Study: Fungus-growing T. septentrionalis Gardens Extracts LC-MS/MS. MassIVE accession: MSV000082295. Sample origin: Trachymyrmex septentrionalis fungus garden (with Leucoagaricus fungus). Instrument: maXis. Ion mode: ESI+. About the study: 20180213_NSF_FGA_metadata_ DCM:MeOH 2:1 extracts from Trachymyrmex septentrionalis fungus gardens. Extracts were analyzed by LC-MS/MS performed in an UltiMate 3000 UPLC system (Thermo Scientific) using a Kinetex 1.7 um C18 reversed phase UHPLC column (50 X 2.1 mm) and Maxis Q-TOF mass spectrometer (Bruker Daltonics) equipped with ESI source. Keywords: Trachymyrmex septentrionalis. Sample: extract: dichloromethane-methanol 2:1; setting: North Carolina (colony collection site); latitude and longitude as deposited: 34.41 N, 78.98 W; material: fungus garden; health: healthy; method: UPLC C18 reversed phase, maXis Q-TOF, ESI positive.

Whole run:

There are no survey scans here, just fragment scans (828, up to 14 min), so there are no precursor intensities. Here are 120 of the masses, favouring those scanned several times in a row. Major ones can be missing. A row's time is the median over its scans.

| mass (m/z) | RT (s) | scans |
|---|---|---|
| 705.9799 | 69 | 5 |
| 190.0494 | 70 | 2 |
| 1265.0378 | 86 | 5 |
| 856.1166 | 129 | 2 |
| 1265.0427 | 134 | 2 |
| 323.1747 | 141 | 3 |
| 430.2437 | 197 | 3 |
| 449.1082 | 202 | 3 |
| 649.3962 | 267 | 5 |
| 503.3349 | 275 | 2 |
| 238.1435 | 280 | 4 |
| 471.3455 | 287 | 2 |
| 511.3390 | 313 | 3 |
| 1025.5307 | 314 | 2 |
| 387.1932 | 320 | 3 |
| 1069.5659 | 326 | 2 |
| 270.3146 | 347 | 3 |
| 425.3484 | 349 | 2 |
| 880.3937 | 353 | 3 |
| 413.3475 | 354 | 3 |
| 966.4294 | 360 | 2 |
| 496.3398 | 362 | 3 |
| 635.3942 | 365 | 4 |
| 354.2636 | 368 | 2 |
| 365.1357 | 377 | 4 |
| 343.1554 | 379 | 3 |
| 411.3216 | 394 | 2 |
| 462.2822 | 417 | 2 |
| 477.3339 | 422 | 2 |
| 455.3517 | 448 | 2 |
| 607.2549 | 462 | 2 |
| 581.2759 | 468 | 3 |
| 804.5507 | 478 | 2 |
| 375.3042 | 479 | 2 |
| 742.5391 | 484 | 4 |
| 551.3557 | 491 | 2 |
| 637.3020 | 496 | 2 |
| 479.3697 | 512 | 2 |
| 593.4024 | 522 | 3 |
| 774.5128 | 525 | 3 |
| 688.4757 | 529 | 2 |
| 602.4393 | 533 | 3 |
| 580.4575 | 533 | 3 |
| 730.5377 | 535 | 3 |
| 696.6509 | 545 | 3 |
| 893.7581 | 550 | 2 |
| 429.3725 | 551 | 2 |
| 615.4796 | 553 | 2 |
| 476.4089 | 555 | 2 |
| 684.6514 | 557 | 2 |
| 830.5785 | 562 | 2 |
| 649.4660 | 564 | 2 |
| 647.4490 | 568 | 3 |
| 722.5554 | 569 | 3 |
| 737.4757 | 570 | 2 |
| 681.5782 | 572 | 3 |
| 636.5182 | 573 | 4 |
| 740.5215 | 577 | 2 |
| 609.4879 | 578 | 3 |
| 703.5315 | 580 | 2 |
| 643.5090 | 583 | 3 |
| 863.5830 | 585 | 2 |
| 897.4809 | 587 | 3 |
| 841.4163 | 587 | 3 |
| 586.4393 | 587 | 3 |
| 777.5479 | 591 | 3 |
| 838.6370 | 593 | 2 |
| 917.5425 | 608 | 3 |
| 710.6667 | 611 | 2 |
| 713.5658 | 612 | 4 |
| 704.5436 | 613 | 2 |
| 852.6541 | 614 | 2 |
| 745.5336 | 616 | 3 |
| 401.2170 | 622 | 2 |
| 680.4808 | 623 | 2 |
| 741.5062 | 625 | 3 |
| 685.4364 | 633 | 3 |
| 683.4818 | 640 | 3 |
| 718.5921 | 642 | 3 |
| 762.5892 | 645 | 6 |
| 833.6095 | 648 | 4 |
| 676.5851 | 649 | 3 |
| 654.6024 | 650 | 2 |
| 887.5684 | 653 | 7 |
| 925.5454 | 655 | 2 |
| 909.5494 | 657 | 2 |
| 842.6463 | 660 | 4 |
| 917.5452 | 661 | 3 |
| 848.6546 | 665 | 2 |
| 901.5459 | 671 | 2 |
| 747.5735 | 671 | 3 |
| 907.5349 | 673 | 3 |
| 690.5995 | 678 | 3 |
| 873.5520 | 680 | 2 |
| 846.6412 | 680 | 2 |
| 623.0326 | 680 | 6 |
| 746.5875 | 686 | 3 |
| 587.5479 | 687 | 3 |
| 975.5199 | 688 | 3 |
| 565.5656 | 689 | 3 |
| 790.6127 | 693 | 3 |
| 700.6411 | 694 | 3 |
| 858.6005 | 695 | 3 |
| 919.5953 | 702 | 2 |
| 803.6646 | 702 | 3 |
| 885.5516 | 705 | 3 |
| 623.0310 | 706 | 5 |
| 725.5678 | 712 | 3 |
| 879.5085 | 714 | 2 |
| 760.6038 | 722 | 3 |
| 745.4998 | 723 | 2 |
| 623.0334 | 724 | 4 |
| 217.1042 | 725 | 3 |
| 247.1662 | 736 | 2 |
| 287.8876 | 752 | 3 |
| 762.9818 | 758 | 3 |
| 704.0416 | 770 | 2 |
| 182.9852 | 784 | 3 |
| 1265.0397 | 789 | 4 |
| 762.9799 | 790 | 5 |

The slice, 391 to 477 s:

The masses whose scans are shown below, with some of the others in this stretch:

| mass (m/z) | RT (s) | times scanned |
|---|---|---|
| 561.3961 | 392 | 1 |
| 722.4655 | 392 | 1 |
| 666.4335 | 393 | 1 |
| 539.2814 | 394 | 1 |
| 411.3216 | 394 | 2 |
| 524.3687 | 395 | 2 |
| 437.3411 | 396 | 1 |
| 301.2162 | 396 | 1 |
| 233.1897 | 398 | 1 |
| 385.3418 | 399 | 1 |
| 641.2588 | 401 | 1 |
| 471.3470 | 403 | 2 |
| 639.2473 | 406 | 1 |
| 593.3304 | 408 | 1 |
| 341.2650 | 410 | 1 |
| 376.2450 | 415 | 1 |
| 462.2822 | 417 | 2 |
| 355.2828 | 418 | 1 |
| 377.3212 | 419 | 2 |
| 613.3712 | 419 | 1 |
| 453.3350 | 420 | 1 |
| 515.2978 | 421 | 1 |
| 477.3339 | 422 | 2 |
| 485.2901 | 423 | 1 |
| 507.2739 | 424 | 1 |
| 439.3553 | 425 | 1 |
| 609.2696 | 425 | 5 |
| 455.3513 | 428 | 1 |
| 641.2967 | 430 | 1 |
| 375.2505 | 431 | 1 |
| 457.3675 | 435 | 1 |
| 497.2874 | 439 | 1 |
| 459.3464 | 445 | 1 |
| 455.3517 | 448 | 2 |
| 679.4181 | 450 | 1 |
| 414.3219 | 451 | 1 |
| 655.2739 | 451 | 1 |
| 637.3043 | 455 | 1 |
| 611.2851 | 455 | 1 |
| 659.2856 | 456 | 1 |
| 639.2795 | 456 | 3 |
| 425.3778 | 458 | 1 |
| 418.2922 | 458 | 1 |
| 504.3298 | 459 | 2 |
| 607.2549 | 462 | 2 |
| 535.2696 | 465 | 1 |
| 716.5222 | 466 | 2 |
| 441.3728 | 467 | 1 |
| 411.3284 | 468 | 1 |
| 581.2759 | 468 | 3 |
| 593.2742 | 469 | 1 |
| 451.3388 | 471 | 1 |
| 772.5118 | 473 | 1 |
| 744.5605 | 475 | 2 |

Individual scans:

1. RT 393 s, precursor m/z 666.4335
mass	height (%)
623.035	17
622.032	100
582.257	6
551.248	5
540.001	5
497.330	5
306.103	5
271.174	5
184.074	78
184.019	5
Ion formula probably C33H65NO10P+. Much of the strong signal is not assigned to this ion.

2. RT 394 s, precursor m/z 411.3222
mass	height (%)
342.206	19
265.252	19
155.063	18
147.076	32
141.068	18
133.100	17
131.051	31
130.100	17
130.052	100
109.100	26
A weak lead: FA 18:1 amide of glutamine, C23H42N2O4, [M+H]+. Confidence 0.54.
Annotated peaks:
  m/z 109.100 C8H13+
  m/z 130.052 C8H6N2+•
  m/z 133.100 C10H13+
  m/z 147.076 C5H11N2O3+
  m/z 265.252 C18H33O+

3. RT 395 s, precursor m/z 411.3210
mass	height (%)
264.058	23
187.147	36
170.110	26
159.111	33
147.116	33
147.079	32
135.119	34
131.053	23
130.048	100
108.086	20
Ion formula probably C23H43N2O4+. Much of the strong signal is not assigned to this ion.

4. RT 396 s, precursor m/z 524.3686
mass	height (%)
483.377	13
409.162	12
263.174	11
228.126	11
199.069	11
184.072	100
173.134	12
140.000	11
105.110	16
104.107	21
[M+H]+ of LPC 18:0, C26H54NO7P (rule-based lipid annotation).
Annotated peaks:
  m/z 104.107 C5H14NO+
  m/z 173.134 C13H17+
  m/z 184.072 C5H15NO4P+

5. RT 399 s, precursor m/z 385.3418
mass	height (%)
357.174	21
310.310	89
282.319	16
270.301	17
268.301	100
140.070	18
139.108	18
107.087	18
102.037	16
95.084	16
Ion formula probably C22H45N2O3+. Much of the strong signal is not assigned to this ion.

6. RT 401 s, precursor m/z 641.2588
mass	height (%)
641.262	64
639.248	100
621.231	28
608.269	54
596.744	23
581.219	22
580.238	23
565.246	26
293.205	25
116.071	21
By mass alone: 116.071 C5H10NO2+. No confident formula. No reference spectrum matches.

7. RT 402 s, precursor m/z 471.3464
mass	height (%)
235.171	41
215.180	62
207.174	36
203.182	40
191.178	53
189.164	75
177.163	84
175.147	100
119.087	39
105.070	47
Ion C30H47O4+, likely [M+H]+ of C30H46O4; structure open. Confidence 0.82.
Annotated peaks:
  m/z 105.070 C8H9+
  m/z 119.087 C9H11+
  m/z 175.147 C13H19+
  m/z 177.163 C13H21+
  m/z 189.164 C14H21+
  m/z 191.178 C14H23+
  m/z 207.174 C14H23O+
  m/z 215.180 C16H23+
  m/z 235.171 C15H23O2+

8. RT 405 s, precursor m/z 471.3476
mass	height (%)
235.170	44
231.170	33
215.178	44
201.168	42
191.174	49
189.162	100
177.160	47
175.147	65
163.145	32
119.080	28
Ion formula C30H47O4+; adduct and structure open. Much of the strong signal is not assigned to this ion.

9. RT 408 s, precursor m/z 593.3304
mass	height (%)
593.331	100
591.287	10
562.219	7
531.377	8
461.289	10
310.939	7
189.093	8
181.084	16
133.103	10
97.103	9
Mass differences fit C5H8O4 to 461.289. No confident formula. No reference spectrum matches.

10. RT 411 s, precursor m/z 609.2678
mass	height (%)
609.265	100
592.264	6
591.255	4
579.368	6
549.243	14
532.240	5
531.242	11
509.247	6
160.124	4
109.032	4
Best formula C28H33FN10O5 as [M+H]+; not identified further.
Annotated peaks:
  m/z 109.032 C6H4FN+•
  m/z 160.124 C7H15FN3+
  m/z 509.247 C26H33N6O5+
  m/z 531.242 C26H28FN10O2+ loss of C2H6O3
  m/z 549.243 C26H31N9O5+•
  m/z 591.255 C28H32FN10O4+ loss of H2O
  m/z 592.264 C28H33FN10O4+•
  m/z 609.265 precursor

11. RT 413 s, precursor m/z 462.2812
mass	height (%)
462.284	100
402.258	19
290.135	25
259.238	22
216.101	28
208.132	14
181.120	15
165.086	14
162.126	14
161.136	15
No confident formula. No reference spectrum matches.

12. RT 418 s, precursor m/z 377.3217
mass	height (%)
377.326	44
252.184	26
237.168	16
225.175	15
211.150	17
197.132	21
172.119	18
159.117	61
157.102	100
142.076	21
By mass alone: 157.102 C12H13+. No confident formula. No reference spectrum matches.

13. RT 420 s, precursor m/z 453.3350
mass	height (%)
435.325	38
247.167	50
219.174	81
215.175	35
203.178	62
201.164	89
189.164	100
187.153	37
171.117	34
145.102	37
Ion formula C30H45O3+; adduct and structure open.

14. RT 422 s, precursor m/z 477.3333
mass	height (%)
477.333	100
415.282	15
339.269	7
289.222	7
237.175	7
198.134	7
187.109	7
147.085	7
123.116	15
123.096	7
Ion formula C30H46NaO3+; adduct and structure open. This ion alone may not settle the call.

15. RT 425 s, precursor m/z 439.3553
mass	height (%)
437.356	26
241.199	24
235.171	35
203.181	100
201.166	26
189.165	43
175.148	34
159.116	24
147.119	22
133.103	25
Ion formula C30H47O2+; adduct and structure open. Confidence 0.97.
Annotated peaks:
  m/z 159.116 C12H15+
  m/z 175.148 C13H19+
  m/z 189.165 C14H21+
  m/z 203.181 C15H23+
  m/z 235.171 C15H23O2+

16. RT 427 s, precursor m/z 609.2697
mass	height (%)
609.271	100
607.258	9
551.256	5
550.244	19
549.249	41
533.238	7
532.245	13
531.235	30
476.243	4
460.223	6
Ion formula probably C35H37N4O6+. Confidence 0.58.
Annotated peaks:
  m/z 460.223 C27H30N3O4+
  m/z 476.243 C29H34NO5+
  m/z 531.235 C30H33N3O6+•
  m/z 549.249 C33H33N4O4+ loss of C2H4O2
  m/z 550.244 C34H34N2O5+•
  m/z 609.271 precursor

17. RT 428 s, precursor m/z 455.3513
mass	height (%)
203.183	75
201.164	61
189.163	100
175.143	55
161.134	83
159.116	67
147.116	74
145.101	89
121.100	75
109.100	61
Ion formula C30H47O3+; adduct and structure open. Much of the strong signal is not assigned to this ion.

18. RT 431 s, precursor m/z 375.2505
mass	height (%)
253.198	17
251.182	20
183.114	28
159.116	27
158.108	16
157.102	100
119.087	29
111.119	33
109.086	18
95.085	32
By mass alone: 157.102 C12H13+. No confident formula. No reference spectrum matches.

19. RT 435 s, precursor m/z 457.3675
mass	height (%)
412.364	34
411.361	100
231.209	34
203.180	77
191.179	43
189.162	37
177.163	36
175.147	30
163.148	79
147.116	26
Ion C30H49O3+, likely [M+H]+ of C30H48O3; structure open. Confidence 0.93. Likely class: Prenol lipids.
Annotated peaks:
  m/z 147.116 C11H15+
  m/z 163.148 C12H19+
  m/z 175.147 C13H19+
  m/z 177.163 C13H21+
  m/z 191.179 C14H23+
  m/z 203.180 C15H23+
  m/z 411.361 C29H47O+ loss of CH2O2

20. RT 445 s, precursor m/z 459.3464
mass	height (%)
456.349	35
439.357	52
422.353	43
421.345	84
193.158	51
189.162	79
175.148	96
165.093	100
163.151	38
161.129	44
Ion formula probably C29H47O4+. Much of the strong signal is not assigned to this ion.

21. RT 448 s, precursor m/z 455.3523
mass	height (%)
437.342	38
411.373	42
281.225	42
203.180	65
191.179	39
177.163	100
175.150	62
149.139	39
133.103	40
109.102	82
Ion formula C30H47O3+; adduct and structure open.

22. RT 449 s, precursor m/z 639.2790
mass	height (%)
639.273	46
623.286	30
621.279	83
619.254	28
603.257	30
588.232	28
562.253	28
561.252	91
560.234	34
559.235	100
Ion formula probably C36H39N4O7+. This scan alone may not settle the call. Confidence 0.65.
Annotated peaks:
  m/z 559.235 C34H31N4O4+
  m/z 560.234 C35H32N2O5+•
  m/z 561.252 C34H33N4O4+ loss of C2H6O3
  m/z 603.257 C36H35N4O5+ loss of 2 H2O

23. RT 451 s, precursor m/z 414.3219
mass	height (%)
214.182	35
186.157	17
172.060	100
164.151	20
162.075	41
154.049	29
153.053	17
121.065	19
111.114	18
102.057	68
No confident formula. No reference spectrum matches.

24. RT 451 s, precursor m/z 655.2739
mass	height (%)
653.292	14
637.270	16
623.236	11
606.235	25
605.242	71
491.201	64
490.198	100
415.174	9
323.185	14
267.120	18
Ion formula probably C36H39N4O8+. Confidence 0.67.
Annotated peaks:
  m/z 267.120 C9H19N2O7+
  m/z 491.201 C34H25N3O+•
  m/z 605.242 C35H33N4O6+
  m/z 637.270 C36H37N4O7+ loss of H2O

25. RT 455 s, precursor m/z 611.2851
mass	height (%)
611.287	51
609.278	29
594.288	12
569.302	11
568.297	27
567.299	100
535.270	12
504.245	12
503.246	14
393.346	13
Ion formula probably C35H39N4O6+. Confidence 0.81.
Annotated peaks:
  m/z 504.245 C33H32N2O3+•
  m/z 535.270 C33H35N4O3+ loss of C2H4O3
  m/z 567.299 C34H39N4O4+ loss of CO2
  m/z 594.288 C35H38N4O5+•
  m/z 611.287 precursor

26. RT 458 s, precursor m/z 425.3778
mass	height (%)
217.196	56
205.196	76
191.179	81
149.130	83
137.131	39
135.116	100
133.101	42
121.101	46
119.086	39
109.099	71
Ion formula C30H49O+; adduct and structure open.

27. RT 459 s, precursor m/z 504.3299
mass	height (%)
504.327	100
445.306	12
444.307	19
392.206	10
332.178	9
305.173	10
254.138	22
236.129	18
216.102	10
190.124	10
Ion C27H47NNaO6+, likely [M+Na]+ of C27H47NO6; structure open. This scan alone may not settle the call. Confidence 0.87.
Annotated peaks:
  m/z 190.124 C12H16NO+
  m/z 216.102 C13H14NO2+
  m/z 236.129 C13H18NO3+
  m/z 392.206 C19H31NNaO6+
  m/z 444.307 C25H43NNaO4+ loss of C2H4O2

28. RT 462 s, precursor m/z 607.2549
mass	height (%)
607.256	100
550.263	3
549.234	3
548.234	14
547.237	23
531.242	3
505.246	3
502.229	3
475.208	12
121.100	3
Ion formula probably C35H35N4O6+. Confidence 0.68.
Annotated peaks:
  m/z 121.100 C9H13+
  m/z 502.229 C33H30N2O3+•
  m/z 531.242 C33H31N4O3+ loss of C2H4O3
  m/z 547.237 C33H31N4O4+ loss of C2H4O2
  m/z 548.234 C34H32N2O5+•
  m/z 607.256 precursor

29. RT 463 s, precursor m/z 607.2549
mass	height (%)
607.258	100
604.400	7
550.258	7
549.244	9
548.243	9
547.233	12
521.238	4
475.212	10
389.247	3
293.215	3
Mass differences fit C2H4O2 to 547.233, C5H8O4 to 475.212. No confident formula. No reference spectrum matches.

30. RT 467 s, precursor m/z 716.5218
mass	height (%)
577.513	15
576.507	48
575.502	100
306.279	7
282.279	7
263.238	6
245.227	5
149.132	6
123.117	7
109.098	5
Level 3: PE 34:2 | C39H74NO8P | [M+H]+. Only the total of carbons and double bonds is known.
Annotated peaks:
  m/z 123.117 C9H15+
  m/z 149.132 C11H17+
  m/z 245.227 C18H29+
  m/z 263.238 C18H31O+
  m/z 282.279 C18H36NO+
  m/z 306.279 C20H36NO+
  m/z 575.502 C37H67O4+

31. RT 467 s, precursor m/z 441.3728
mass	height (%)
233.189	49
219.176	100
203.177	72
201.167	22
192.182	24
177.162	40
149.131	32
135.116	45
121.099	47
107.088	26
Ion formula C30H49O2+; adduct and structure open.

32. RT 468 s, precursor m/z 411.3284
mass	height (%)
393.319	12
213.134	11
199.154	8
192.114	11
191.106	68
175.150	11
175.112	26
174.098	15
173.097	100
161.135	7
Ion formula probably C28H43O2+. Confidence 0.82.
Annotated peaks:
  m/z 173.097 C12H13O+
  m/z 175.112 C12H15O+
  m/z 191.106 C12H15O2+
  m/z 192.114 C12H16O2+•

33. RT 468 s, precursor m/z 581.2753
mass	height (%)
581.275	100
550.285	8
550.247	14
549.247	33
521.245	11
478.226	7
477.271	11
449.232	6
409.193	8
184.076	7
Mass differences fit CH4O to 549.247, C5H8O4 to 449.232. No confident formula. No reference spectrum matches.

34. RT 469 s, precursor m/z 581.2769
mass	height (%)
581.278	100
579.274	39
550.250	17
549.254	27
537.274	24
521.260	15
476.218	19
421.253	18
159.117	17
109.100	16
Mass differences fit CH4O to 549.254, C2H4O2 to 521.260. By mass alone: 159.117 C12H15+. No confident formula. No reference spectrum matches.

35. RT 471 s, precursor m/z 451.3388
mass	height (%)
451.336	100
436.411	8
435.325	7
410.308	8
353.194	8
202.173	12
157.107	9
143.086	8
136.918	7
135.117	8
By mass alone: 143.086 C11H11+, 135.117 C10H15+. No confident formula. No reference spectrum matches.

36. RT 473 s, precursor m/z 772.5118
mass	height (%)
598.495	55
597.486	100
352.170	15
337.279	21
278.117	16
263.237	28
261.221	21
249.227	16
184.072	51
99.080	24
Ion formula probably C41H75NO10P+. Confidence 0.60.
Annotated peaks:
  m/z 99.080 C6H11O+
  m/z 184.072 C5H15NO4P+
  m/z 261.221 C18H29O+
  m/z 263.237 C18H31O+
  m/z 337.279 C24H35N+•
  m/z 598.495 C35H69NO4P+

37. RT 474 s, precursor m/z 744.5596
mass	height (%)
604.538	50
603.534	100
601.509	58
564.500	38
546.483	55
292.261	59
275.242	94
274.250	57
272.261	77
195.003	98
Ion formula probably C41H78NO10+. Confidence 0.84. Likely class: Sphingolipids.
Annotated peaks:
  m/z 564.500 C35H66NO4+
  m/z 603.534 C39H71O4+

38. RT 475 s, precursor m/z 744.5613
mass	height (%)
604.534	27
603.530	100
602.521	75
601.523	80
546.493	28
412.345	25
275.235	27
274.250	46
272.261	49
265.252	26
Ion formula probably C41H78NO10+.

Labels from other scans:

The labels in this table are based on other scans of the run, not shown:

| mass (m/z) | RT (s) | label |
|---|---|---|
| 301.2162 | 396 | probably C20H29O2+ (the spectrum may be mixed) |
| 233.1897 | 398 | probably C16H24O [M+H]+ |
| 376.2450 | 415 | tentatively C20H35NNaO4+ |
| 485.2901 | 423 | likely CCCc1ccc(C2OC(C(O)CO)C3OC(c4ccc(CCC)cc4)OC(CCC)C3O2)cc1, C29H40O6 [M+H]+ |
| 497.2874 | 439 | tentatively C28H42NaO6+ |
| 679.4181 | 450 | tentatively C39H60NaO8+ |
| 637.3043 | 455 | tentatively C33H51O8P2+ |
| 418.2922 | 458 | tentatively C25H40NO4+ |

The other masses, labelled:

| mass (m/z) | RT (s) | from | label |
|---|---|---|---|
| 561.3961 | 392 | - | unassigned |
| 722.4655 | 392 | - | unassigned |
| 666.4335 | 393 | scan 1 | tentatively C33H65NO10P+ (the spectrum may be mixed) |
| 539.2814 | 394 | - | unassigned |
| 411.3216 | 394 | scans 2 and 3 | tentatively FA 18:1 amide of glutamine, C23H42N2O4 [M+H]+ |
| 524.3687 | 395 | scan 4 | LPC 18:0, C26H54NO7P [M+H]+ |
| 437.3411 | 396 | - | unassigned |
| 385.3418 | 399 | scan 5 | tentatively C22H45N2O3+ (the spectrum may be mixed) |
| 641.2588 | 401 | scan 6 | unassigned |
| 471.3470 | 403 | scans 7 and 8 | probably C30H46O4 [M+H]+ |
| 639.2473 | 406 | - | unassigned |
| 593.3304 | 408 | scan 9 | unassigned |
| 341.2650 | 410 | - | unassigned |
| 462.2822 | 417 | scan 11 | unassigned |
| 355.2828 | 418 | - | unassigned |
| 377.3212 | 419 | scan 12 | unassigned |
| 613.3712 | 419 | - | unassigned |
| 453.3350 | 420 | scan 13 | probably C30H45O3+ |
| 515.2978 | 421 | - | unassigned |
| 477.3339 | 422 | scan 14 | probably C30H46NaO3+ |
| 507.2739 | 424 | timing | probably [M+Na]+ of the molecule that gives 485.2901 (C29H40O6) |
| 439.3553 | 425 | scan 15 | C30H47O2+ |
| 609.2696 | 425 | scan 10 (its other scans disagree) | probably C28H33FN10O5 [M+H]+ |
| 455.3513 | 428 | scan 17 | probably C30H47O3+ (the spectrum may be mixed) |
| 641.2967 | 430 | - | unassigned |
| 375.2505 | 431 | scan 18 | unassigned |
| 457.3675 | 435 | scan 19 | probably C30H48O3 [M+H]+ |
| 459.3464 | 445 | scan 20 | tentatively C29H47O4+ (the spectrum may be mixed) |
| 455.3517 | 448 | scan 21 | probably C30H47O3+ |
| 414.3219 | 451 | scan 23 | unassigned |
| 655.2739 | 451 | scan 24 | tentatively C36H39N4O8+ |
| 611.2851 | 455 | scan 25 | tentatively C35H39N4O6+ |
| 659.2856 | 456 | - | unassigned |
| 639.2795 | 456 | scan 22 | tentatively C36H39N4O7+ |
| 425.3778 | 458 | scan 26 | probably C30H49O+ |
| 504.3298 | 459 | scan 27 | probably C27H47NO6 [M+Na]+ |
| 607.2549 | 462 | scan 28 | tentatively C35H35N4O6+ |
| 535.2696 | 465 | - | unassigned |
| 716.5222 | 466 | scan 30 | PE 34:2, C39H74NO8P [M+H]+ |
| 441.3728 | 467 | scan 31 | probably C30H49O2+ |
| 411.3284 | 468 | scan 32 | tentatively C28H43O2+ |
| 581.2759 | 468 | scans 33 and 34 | unassigned |
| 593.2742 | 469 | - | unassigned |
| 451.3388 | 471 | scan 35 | unassigned |
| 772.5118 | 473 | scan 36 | tentatively C41H75NO10P+ |
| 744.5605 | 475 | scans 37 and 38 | tentatively C41H78NO10+ |

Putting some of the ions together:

- At 423 s, 2 masses probably come from one molecule, likely CCCc1ccc(C2OC(C(O)CO)C3OC(c4ccc(CCC)cc4)OC(CCC)C3O2)cc1 (C29H40O6): 485.2901 [M+H]+ and 507.2739 [M+Na]+.